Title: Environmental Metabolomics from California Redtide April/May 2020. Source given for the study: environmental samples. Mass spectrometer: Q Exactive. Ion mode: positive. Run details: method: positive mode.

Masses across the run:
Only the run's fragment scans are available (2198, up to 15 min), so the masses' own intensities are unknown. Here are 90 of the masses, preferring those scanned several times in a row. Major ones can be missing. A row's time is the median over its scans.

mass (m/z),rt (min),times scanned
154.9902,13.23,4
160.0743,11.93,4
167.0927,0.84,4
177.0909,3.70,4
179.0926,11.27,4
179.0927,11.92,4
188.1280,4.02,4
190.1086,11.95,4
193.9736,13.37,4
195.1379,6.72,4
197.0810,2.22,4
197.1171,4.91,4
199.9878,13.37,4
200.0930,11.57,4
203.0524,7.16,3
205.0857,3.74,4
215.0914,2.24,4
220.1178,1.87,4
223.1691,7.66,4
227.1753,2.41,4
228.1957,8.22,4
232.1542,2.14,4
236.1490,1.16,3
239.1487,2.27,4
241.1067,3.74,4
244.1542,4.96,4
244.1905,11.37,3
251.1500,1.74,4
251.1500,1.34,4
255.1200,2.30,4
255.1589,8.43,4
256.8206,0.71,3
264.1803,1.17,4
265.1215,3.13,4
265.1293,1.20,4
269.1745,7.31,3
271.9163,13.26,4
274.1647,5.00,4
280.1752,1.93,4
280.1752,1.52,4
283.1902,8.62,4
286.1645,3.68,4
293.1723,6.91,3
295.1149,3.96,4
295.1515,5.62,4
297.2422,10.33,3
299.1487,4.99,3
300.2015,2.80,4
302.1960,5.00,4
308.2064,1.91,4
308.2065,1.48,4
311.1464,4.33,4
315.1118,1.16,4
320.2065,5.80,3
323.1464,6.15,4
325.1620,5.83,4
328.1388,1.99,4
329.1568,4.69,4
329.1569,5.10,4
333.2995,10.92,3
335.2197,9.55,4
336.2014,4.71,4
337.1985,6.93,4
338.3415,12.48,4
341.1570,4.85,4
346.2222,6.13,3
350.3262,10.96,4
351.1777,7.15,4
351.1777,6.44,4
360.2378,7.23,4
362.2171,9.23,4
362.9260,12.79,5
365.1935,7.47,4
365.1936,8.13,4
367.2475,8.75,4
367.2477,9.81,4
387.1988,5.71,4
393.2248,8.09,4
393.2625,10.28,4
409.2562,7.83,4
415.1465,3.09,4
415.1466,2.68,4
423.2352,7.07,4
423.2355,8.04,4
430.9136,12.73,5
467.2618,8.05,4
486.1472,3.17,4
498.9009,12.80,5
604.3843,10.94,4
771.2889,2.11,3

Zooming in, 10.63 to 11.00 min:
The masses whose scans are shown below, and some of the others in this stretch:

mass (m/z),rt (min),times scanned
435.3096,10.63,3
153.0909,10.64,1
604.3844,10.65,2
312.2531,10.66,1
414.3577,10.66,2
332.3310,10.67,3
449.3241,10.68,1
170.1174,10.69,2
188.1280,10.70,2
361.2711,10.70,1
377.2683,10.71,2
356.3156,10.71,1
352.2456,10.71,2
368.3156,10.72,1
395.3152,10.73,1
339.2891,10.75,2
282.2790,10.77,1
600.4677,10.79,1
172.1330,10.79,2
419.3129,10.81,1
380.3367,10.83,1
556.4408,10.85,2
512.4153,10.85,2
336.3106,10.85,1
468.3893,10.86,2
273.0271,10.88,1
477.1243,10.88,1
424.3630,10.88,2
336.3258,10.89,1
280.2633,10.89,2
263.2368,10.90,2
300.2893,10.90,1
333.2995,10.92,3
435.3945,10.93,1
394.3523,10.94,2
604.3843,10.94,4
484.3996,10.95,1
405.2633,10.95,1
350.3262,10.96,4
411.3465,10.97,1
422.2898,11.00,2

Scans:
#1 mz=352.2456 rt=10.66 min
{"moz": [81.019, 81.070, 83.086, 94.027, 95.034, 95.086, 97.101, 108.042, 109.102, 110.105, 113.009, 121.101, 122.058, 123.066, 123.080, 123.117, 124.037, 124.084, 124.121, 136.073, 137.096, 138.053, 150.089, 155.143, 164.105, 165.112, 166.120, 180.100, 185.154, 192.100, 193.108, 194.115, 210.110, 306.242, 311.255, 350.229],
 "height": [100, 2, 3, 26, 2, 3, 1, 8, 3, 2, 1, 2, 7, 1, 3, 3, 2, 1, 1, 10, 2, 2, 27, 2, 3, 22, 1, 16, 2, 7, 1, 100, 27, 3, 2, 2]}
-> C18H35NNaO4+; most likely C18H35NO4 as [M+Na]+. No structure assigned. Estimated probability 0.77.
Fragment ions: 210.110 C9H17NNaO3+ (C9H18O lost); 194.115 C9H17NNaO2+ (C9H18O2 lost); 192.100 C9H15NNaO2+ (C9H20O2 lost); 180.100 C8H15NNaO2+ (C10H20O2 lost); 165.112 C7H17O4+ (C11H18NNa lost); 150.089 C7H13NNaO+; 136.073 C6H11NNaO+; 122.058 C5H9NNaO+; 108.042 C4H7NNaO+; 94.027 C3H5NNaO+
Ranked candidates for C18H35NO4 [M+Na]+: CCCCCCCCC1OOC(CCCCCCCC(N)=O)O1 (in silico) 0.19; other 0.81

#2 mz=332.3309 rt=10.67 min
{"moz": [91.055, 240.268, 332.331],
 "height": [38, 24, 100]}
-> Benzyl-dimethyl-tetradecylammonium, CCCCCCCCCCCCCC[N+](C)(C)Cc1ccccc1 or a close isomer (C23H42N, [M]+). Estimated probability 0.97.
Fragment ions: 332.331 precursor; 240.268 C16H34N+ (C7H8 lost); 91.055 C7H7+

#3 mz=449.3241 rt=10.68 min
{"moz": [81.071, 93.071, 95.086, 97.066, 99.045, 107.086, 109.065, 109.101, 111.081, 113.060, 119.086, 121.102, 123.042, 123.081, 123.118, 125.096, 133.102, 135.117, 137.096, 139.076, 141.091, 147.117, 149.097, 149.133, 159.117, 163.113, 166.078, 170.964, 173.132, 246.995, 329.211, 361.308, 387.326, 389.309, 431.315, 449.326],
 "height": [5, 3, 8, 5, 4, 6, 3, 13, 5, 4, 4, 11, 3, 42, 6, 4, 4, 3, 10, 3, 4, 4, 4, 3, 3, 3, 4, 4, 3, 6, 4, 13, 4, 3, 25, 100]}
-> Ranked ion formulas (unconfirmed): C25H46NaO5+ 0.09. Mass differences fit H2O to 431.315. By mass alone: 159.117 C12H15+, 149.133 C11H17+, 149.097 C10H13O+, 147.117 C11H15+, 141.091 C8H13O2+, 139.076 C8H11O2+, 135.117 C10H15+, 125.096 C8H13O+, 123.118 C9H15+, 119.086 C9H11+, 113.060 C6H9O2+, 111.081 C7H11O+, 109.101 C8H13+, 109.065 C7H9O+, 95.086 C7H11+.

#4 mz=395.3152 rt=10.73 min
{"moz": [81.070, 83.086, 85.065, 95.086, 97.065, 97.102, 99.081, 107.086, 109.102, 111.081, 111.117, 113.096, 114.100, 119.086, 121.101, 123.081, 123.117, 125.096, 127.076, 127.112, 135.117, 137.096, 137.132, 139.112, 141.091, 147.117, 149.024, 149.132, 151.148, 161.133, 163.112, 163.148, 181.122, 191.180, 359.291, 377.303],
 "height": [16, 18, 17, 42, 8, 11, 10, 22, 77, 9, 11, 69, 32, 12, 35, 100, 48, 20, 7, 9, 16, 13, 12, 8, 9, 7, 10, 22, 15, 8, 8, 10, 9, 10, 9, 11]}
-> The ion is C24H43O4+. Estimated probability 0.98.
Fragment ions: 191.180 C14H23+; 181.122 C11H17O2+; 163.148 C12H19+; 163.112 C11H15O+; 161.133 C12H17+; 151.148 C11H19+; 149.132 C11H17+; 147.117 C11H15+; 141.091 C8H13O2+; 139.112 C9H15O+; 137.132 C10H17+; 135.117 C10H15+; 127.112 C8H15O+; 127.076 C7H11O2+; 125.096 C8H13O+; 123.117 C9H15+; 119.086 C9H11+; 113.096 C7H13O+; 111.117 C8H15+; 111.081 C7H11O+; 109.102 C8H13+; 107.086 C8H11+; 99.081 C6H11O+; 97.102 C7H13+; 97.065 C6H9O+; 95.086 C7H11+; 85.065 C5H9O+; 83.086 C6H11+; 81.070 C6H9+

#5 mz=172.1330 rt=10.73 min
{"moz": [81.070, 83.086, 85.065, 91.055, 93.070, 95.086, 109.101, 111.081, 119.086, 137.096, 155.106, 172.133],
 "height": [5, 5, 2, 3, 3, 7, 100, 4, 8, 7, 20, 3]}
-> The ion is C9H18NO2+. Estimated probability 1.00.
Fragment ions: 172.133 precursor; 155.106 C9H15O2+ (NH3 lost); 119.086 C9H11+ (2 H2O + NH3 lost); 111.081 C7H11O+ (C2H7NO lost); 109.101 C8H13+ (CH5NO2 lost); 95.086 C7H11+ (C2H7NO2 lost); 83.086 C6H11+ (C3H7NO2 lost); 81.070 C6H9+ (C3H9NO2 lost)

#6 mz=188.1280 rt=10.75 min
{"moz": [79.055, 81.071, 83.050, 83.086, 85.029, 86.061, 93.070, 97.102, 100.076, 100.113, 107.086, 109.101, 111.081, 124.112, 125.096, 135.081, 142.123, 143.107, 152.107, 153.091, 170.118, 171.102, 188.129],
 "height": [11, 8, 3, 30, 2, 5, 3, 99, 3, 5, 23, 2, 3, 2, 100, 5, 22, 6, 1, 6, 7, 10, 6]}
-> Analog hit: Azelaic acid | O=C(O)CCCCCCCC(=O)O | [M+H]+ | delta -0.9840 | +HN -O. Likely C9H17NO3, observed as [M+H]+. Probably O replaced by NH (such as acid to amide); the site is not known. The scaffold is a hypothesis.
Fragment ions: 188.129 precursor; 171.102 C9H15O3+ (NH3 lost); 170.118 C9H16NO2+ (H2O lost); 153.091 C9H13O2+ (H2O + NH3 lost); 152.107 C9H14NO+ (2 H2O lost); 143.107 C8H15O2+ (CH3NO lost); 142.123 C8H16NO+ (CH2O2 lost); 135.081 C9H11O+ (2 H2O + NH3 lost); 125.096 C8H13O+ (CH5NO2 lost); 124.112 C8H14N+ (CH2O2 + H2O lost); 111.081 C7H11O+ (C2H7NO2 lost); 109.101 C8H13+ (CH5NO3 lost); 107.086 C8H11+; 100.113 C6H14N+ (C3H4O3 lost); 97.102 C7H13+ (C2H5NO3 lost); 93.070 C7H9+; 86.061 C4H8NO+ (C5H10O2 lost); 85.029 C4H5O2+ (C5H13NO lost); 83.086 C6H11+ (C3H7NO3 lost); 83.050 C5H7O+ (C4H11NO2 lost); 81.071 C6H9+ (C3H9NO3 lost); 79.055 C6H7+

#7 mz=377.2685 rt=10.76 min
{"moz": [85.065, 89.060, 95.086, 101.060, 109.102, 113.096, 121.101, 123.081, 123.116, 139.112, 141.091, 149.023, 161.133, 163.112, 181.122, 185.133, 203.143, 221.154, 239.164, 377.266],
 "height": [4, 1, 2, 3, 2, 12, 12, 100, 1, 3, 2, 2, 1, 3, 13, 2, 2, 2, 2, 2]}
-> The ion is C23H37O4+. Estimated probability 0.98.
Fragment ions: 377.266 precursor; 181.122 C11H17O2+ (C12H20O2 lost); 113.096 C7H13O+; 85.065 C5H9O+

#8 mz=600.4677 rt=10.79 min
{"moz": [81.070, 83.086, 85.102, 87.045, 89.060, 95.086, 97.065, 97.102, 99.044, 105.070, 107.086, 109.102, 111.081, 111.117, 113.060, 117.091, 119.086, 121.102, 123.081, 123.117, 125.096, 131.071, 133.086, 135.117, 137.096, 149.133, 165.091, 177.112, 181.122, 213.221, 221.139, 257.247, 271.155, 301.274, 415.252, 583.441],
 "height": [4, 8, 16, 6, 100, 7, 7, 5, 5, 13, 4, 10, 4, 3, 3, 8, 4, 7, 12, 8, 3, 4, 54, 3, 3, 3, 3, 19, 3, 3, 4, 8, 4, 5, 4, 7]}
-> Level 3: C30H62O10 | [M+NH4]+ | Polidocanol or isomer | CCCCCCCCCCCCOCCOCCOCCOCCOCCOCCOCCOCCOCCO The spectrum does not place double bonds or branches.
Fragment ions: 301.274 C18H37O3+; 257.247 C16H33O2+; 221.139 C10H21O5+; 213.221 C14H29O+; 177.112 C8H17O4+; 133.086 C6H13O3+; 131.071 C6H11O3+; 117.091 C6H13O2+; 111.117 C8H15+; 97.102 C7H13+; 89.060 C4H9O2+; 87.045 C4H7O2+; 85.102 C6H13+; 83.086 C6H11+

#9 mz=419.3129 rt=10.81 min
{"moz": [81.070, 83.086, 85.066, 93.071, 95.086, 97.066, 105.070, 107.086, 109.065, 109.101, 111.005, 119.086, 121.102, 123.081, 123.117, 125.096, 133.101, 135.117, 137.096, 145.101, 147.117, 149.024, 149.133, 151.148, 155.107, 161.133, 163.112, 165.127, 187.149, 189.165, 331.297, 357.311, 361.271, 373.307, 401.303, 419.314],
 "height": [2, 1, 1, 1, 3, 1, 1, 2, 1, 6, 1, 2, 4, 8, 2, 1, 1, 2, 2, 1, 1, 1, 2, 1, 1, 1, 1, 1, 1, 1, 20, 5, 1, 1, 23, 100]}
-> C24H44NaO4+; most likely C24H44O4 as [M+Na]+. No structure assigned. Estimated probability 0.99.
Fragment ions: 419.314 precursor; 401.303 C24H42NaO3+ (H2O lost); 163.112 C11H15O+; 155.107 C9H15O2+; 151.148 C11H19+; 149.133 C11H17+; 147.117 C11H15+; 145.101 C11H13+; 135.117 C10H15+; 133.101 C10H13+; 125.096 C8H13O+; 123.117 C9H15+; 119.086 C9H11+; 111.005 C3H4NaO3+; 109.101 C8H13+; 107.086 C8H11+; 95.086 C7H11+; 83.086 C6H11+; 81.070 C6H9+

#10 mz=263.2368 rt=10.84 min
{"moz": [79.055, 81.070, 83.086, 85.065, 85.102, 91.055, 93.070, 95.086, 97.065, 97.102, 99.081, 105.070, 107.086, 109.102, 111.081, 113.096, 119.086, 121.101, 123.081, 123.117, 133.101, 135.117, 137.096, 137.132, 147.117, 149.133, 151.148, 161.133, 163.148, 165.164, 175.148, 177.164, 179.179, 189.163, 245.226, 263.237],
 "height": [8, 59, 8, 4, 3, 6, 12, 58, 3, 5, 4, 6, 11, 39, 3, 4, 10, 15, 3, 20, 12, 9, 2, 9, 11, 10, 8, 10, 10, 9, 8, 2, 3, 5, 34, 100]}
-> The ion is C18H31O+. Estimated probability 1.00. Class: Fatty Acyls.
Fragment ions: 263.237 precursor; 245.226 C18H29+ (H2O lost); 189.163 C14H21+ (C4H10O lost); 179.179 C13H23+ (C5H8O lost); 177.164 C13H21+ (C5H10O lost); 175.148 C13H19+ (C5H12O lost); 165.164 C12H21+ (C6H10O lost); 163.148 C12H19+ (C6H12O lost); 161.133 C12H17+ (C6H14O lost); 151.148 C11H19+ (C7H12O lost); 149.133 C11H17+ (C7H14O lost); 147.117 C11H15+ (C7H16O lost); 137.132 C10H17+ (C8H14O lost); 135.117 C10H15+ (C8H16O lost); 133.101 C10H13+ (C8H18O lost); 123.117 C9H15+ (C9H16O lost); 119.086 C9H11+ (C9H20O lost); 113.096 C7H13O+ (C11H18 lost); 111.081 C7H11O+ (C11H20 lost); 109.102 C8H13+ (C10H18O lost); 107.086 C8H11+ (C10H20O lost); 105.070 C8H9+ (C10H22O lost); 99.081 C6H11O+ (C12H20 lost); 97.102 C7H13+ (C11H18O lost); 97.065 C6H9O+ (C12H22 lost); 95.086 C7H11+ (C11H20O lost); 93.070 C7H9+ (C11H22O lost); 91.055 C7H7+ (C11H24O lost); 85.102 C6H13+ (C12H18O lost); 85.065 C5H9O+ (C13H22 lost); 83.086 C6H11+ (C12H20O lost); 81.070 C6H9+ (C12H22O lost); 79.055 C6H7+ (C12H24O lost)

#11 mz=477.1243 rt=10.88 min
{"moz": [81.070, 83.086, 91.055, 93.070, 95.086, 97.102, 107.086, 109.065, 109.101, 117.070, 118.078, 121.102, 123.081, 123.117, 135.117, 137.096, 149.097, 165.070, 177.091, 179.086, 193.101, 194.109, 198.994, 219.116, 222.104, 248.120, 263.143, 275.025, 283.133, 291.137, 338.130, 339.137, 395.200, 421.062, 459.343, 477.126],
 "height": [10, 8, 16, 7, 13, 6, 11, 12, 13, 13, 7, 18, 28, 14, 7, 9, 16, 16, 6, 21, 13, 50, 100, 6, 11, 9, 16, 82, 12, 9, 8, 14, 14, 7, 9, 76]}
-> Ranked ion formulas (unconfirmed): C23H26ClN2O5S+ 0.17. By mass alone: 165.070 C13H9+, 149.097 C10H13O+, 135.117 C10H15+, 123.117 C9H15+, 117.070 C9H9+, 109.101 C8H13+, 109.065 C7H9O+, 107.086 C8H11+, 97.102 C7H13+, 95.086 C7H11+, 93.070 C7H9+, 91.055 C7H7+, 83.086 C6H11+, 81.070 C6H9+.

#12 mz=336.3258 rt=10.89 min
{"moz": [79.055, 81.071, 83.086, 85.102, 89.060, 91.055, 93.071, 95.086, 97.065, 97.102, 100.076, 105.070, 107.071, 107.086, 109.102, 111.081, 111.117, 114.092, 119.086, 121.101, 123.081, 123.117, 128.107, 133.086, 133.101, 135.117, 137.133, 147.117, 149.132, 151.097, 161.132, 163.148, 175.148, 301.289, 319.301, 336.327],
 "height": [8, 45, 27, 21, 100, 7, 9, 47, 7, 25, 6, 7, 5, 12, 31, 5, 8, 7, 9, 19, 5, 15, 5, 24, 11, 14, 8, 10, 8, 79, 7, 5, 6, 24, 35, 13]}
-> Ion formula probably C22H42NO+. Estimated probability 0.87.
Fragment ions: 336.327 precursor; 319.301 C22H39O+ (NH3 lost); 301.289 C22H37+ (H2O + NH3 lost); 175.148 C13H19+; 163.148 C12H19+ (C10H23NO lost); 161.132 C12H17+; 149.132 C11H17+ (C11H25NO lost); 147.117 C11H15+; 137.133 C10H17+ (C12H25NO lost); 135.117 C10H15+; 133.101 C10H13+; 128.107 C7H14NO+; 123.117 C9H15+; 119.086 C9H11+; 114.092 C6H12NO+; 111.117 C8H15+; 111.081 C7H11O+; 109.102 C8H13+; 107.086 C8H11+; 105.070 C8H9+; 100.076 C5H10NO+; 97.102 C7H13+; 97.065 C6H9O+; 95.086 C7H11+; 93.071 C7H9+; 91.055 C7H7+; 85.102 C6H13+; 83.086 C6H11+; 81.071 C6H9+; 79.055 C6H7+

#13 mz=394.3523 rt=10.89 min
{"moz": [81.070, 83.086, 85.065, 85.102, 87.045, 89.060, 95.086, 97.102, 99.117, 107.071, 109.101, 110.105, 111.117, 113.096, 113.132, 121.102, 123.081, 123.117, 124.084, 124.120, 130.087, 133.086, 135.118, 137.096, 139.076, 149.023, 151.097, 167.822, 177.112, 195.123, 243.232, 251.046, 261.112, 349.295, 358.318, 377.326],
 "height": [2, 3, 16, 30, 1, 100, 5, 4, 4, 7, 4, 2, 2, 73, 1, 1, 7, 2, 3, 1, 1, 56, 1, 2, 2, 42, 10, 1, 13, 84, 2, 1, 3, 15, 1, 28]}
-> C21H48NO5+; most likely C21H44O5 as [M+NH4]+. No structure assigned. Estimated probability 0.97. Class: Organooxygen compounds.
Fragment ions: 377.326 C21H45O5+ (NH3 lost); 349.295 C19H41O5+ (C2H7N lost); 195.123 C8H19O5+ (C13H29N lost); 151.097 C6H15O4+; 113.096 C7H13O+; 107.071 C4H11O3+; 99.117 C7H15+; 95.086 C7H11+; 85.102 C6H13+; 85.065 C5H9O+
Ranked candidates for C21H44O5 [M+NH4]+: 2-[2-[2-(2-tridecoxyethoxy)ethoxy]ethoxy]ethanol, CCCCCCCCCCCCCOCCOCCOCCOCCO 0.21; other 0.79

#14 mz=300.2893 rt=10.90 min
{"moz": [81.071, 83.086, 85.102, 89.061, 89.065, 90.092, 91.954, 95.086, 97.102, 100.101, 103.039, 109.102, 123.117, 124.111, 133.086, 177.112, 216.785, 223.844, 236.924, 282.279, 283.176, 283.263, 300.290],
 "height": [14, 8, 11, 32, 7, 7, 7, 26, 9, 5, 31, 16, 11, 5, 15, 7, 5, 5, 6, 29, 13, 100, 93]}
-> Tentatively Palmitoylethanolamide, CCCCCCCCCCCCCCCC(=O)NCCO or a related isomer (C18H37NO2, [M+H]+). Estimated probability 0.63.
Fragment ions: 300.290 precursor; 283.263 C18H35O2+ (NH3 lost); 282.279 C18H36NO+ (H2O lost); 123.117 C9H15+; 109.102 C8H13+; 97.102 C7H13+; 95.086 C7H11+; 90.092 C4H12NO+; 85.102 C6H13+; 83.086 C6H11+; 81.071 C6H9+
Ranked candidates for C18H37NO2 [M+H]+: Palmitoylethanolamide, CCCCCCCCCCCCCCCC(=O)NCCO 0.30; 2-aminoethyl hexadecanoate, CCCCCCCCCCCCCCCC(=O)OCCN 0.03; N-(3-hydroxypropyl)pentadecanamide, CCCCCCCCCCCCCCC(=O)NCCCO 0.03; other 0.64

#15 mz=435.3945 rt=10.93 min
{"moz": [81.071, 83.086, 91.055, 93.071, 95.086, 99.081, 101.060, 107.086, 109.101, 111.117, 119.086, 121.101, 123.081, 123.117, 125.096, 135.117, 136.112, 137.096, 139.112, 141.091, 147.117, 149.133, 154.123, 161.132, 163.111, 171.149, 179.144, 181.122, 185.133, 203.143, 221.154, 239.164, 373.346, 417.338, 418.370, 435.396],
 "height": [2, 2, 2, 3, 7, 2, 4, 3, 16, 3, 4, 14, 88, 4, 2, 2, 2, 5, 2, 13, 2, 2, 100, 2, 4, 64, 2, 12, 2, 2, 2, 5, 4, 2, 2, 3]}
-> Ion formula probably C27H51N2O2+. Estimated probability 0.81.
Fragment ions: 435.396 precursor; 181.122 C11H17O2+; 171.149 C9H19N2O+; 154.123 C9H16NO+; 141.091 C8H13O2+; 109.101 C8H13+; 95.086 C7H11+

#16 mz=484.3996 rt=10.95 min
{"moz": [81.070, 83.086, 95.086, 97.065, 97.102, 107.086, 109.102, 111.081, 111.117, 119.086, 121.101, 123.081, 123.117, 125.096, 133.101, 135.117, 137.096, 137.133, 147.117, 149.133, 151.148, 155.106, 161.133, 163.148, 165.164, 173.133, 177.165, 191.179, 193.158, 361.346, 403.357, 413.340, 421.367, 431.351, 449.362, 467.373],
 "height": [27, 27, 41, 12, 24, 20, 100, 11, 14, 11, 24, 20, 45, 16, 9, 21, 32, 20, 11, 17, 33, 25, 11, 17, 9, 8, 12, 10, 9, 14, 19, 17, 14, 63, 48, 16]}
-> C28H54NO5+; most likely C28H50O5 as [M+NH4]+. No structure assigned. Estimated probability 0.97.
Fragment ions: 467.373 C28H51O5+ (NH3 lost); 361.346 C25H45O+ (C3H9NO4 lost); 191.179 C14H23+; 177.165 C13H21+; 173.133 C13H17+; 165.164 C12H21+; 163.148 C12H19+; 161.133 C12H17+; 155.106 C9H15O2+; 151.148 C11H19+; 149.133 C11H17+; 147.117 C11H15+; 137.133 C10H17+; 135.117 C10H15+; 133.101 C10H13+; 125.096 C8H13O+; 123.117 C9H15+; 119.086 C9H11+; 111.117 C8H15+; 111.081 C7H11O+; 109.102 C8H13+; 107.086 C8H11+; 97.102 C7H13+; 97.065 C6H9O+; 95.086 C7H11+; 83.086 C6H11+; 81.070 C6H9+

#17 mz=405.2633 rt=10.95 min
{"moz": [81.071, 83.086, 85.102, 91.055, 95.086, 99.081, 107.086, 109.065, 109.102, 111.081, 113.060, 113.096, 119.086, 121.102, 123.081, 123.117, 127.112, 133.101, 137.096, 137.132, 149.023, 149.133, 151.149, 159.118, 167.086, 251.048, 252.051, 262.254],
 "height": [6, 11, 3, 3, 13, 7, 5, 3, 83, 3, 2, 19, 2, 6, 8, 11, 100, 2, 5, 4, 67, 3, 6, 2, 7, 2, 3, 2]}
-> C24H37O5+; most likely C24H36O5 as [M+H]+. No structure assigned. Estimated probability 0.95. Class: Benzene and substituted derivatives.
Fragment ions: 167.086 C13H11+; 151.149 C11H19+; 149.023 C8H5O3+; 127.112 C8H15O+; 123.117 C9H15+; 113.096 C7H13O+; 109.102 C8H13+; 107.086 C8H11+; 99.081 C6H11O+; 95.086 C7H11+; 83.086 C6H11+; 81.071 C6H9+

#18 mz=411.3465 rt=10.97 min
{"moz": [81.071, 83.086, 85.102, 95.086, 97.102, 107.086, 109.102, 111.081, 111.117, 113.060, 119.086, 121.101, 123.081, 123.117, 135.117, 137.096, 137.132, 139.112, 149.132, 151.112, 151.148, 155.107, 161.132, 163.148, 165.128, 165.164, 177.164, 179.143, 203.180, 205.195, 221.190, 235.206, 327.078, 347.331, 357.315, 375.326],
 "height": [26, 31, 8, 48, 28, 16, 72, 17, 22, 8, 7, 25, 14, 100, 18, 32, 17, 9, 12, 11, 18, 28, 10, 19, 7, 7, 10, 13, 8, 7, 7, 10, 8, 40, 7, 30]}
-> C25H47O4+; most likely C25H46O4 as [M+H]+. No structure assigned. Estimated probability 0.85.
Fragment ions: 375.326 C25H43O2+ (2 H2O lost); 357.315 C25H41O+ (3 H2O lost); 347.331 C24H43O+ (CH2O2 + H2O lost); 235.206 C16H27O+ (C9H20O3 lost); 221.190 C15H25O+ (C10H22O3 lost); 205.195 C15H25+; 203.180 C15H23+; 179.143 C12H19O+; 177.164 C13H21+; 165.164 C12H21+; 165.128 C11H17O+; 163.148 C12H19+; 161.132 C12H17+; 155.107 C9H15O2+; 151.148 C11H19+; 151.112 C10H15O+; 149.132 C11H17+; 139.112 C9H15O+; 137.132 C10H17+; 135.117 C10H15+; 123.117 C9H15+; 119.086 C9H11+; 113.060 C6H9O2+; 111.117 C8H15+; 111.081 C7H11O+; 109.102 C8H13+; 107.086 C8H11+; 97.102 C7H13+; 95.086 C7H11+; 85.102 C6H13+; 83.086 C6H11+; 81.071 C6H9+

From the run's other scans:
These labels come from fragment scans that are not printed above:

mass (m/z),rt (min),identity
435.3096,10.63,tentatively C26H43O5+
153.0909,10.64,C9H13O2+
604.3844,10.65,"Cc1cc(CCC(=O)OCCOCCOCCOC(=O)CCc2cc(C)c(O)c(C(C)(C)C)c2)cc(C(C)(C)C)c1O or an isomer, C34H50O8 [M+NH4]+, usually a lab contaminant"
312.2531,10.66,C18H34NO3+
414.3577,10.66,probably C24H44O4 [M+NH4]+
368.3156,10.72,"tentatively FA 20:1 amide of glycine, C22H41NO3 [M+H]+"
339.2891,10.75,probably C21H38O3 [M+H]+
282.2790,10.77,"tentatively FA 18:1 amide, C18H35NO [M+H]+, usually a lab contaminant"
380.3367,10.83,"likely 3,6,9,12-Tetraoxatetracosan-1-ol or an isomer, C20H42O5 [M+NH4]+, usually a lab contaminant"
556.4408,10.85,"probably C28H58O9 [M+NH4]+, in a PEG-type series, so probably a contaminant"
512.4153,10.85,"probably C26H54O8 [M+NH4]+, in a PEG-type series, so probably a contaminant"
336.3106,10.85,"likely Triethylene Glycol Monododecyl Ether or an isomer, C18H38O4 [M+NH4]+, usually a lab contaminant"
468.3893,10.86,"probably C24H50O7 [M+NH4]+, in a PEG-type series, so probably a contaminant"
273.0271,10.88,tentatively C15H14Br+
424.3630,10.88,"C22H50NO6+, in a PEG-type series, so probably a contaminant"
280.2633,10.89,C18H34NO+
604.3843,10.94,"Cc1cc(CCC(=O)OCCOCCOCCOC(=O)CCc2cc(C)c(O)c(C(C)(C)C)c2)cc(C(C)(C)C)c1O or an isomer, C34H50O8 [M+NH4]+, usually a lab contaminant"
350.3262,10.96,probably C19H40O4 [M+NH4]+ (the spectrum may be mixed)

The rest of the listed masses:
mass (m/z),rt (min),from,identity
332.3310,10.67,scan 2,"Benzyl-dimethyl-tetradecylammonium or an isomer, C23H42N [M]+, usually a lab contaminant"
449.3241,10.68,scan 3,not assigned
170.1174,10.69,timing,probably [M+H-H2O]+ of the molecule that gives 188.1280 (C9H17NO3)
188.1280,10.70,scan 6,probably C9H17NO3 [M+H]+
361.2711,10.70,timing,probably [M+Na]+ of the molecule that gives 339.2891 (C21H38O3)
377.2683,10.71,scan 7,C23H37O4+
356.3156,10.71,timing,probably [M+NH4]+ of the molecule that gives 339.2891 (C21H38O3)
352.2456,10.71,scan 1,probably C18H35NO4 [M+Na]+
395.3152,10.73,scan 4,C24H43O4+
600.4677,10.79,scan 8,"tentatively Polidocanol or an isomer, C30H62O10 [M+NH4]+, usually a lab contaminant"
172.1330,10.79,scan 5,C9H18NO2+
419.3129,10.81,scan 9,probably C24H44O4 [M+Na]+
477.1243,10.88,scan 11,not assigned
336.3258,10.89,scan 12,tentatively C22H42NO+
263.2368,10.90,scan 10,C18H31O+
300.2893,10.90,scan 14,"tentatively Palmitoylethanolamide or an isomer, C18H37NO2 [M+H]+"
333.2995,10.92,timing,probably [M+H]+ of the molecule that gives 350.3262 (C19H40O4)
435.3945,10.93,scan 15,tentatively C27H51N2O2+
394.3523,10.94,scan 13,probably C21H44O5 [M+NH4]+
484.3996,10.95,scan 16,probably C28H50O5 [M+NH4]+
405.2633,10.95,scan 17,probably C24H36O5 [M+H]+
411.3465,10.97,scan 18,probably C25H46O4 [M+H]+
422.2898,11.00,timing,probably [M+NH4]+ of the molecule that gives 405.2633 (C24H36O5)

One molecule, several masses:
- At 10.70 min, 2 masses probably come from one molecule, C9H17NO3: 188.1280 [M+H]+ and 170.1174 [M+H-H2O]+.
- At 10.75 min, 3 masses probably come from one molecule, C21H38O3: 339.2891 [M+H]+, 361.2711 [M+Na]+ and 356.3156 [M+NH4]+.
- At 10.95 min, 2 masses probably come from one molecule, C24H36O5: 405.2633 [M+H]+ and 422.2898 [M+NH4]+.
- At 10.96 min, 2 masses probably come from one molecule, C19H40O4: 350.3262 [M+NH4]+ and 333.2995 [M+H]+.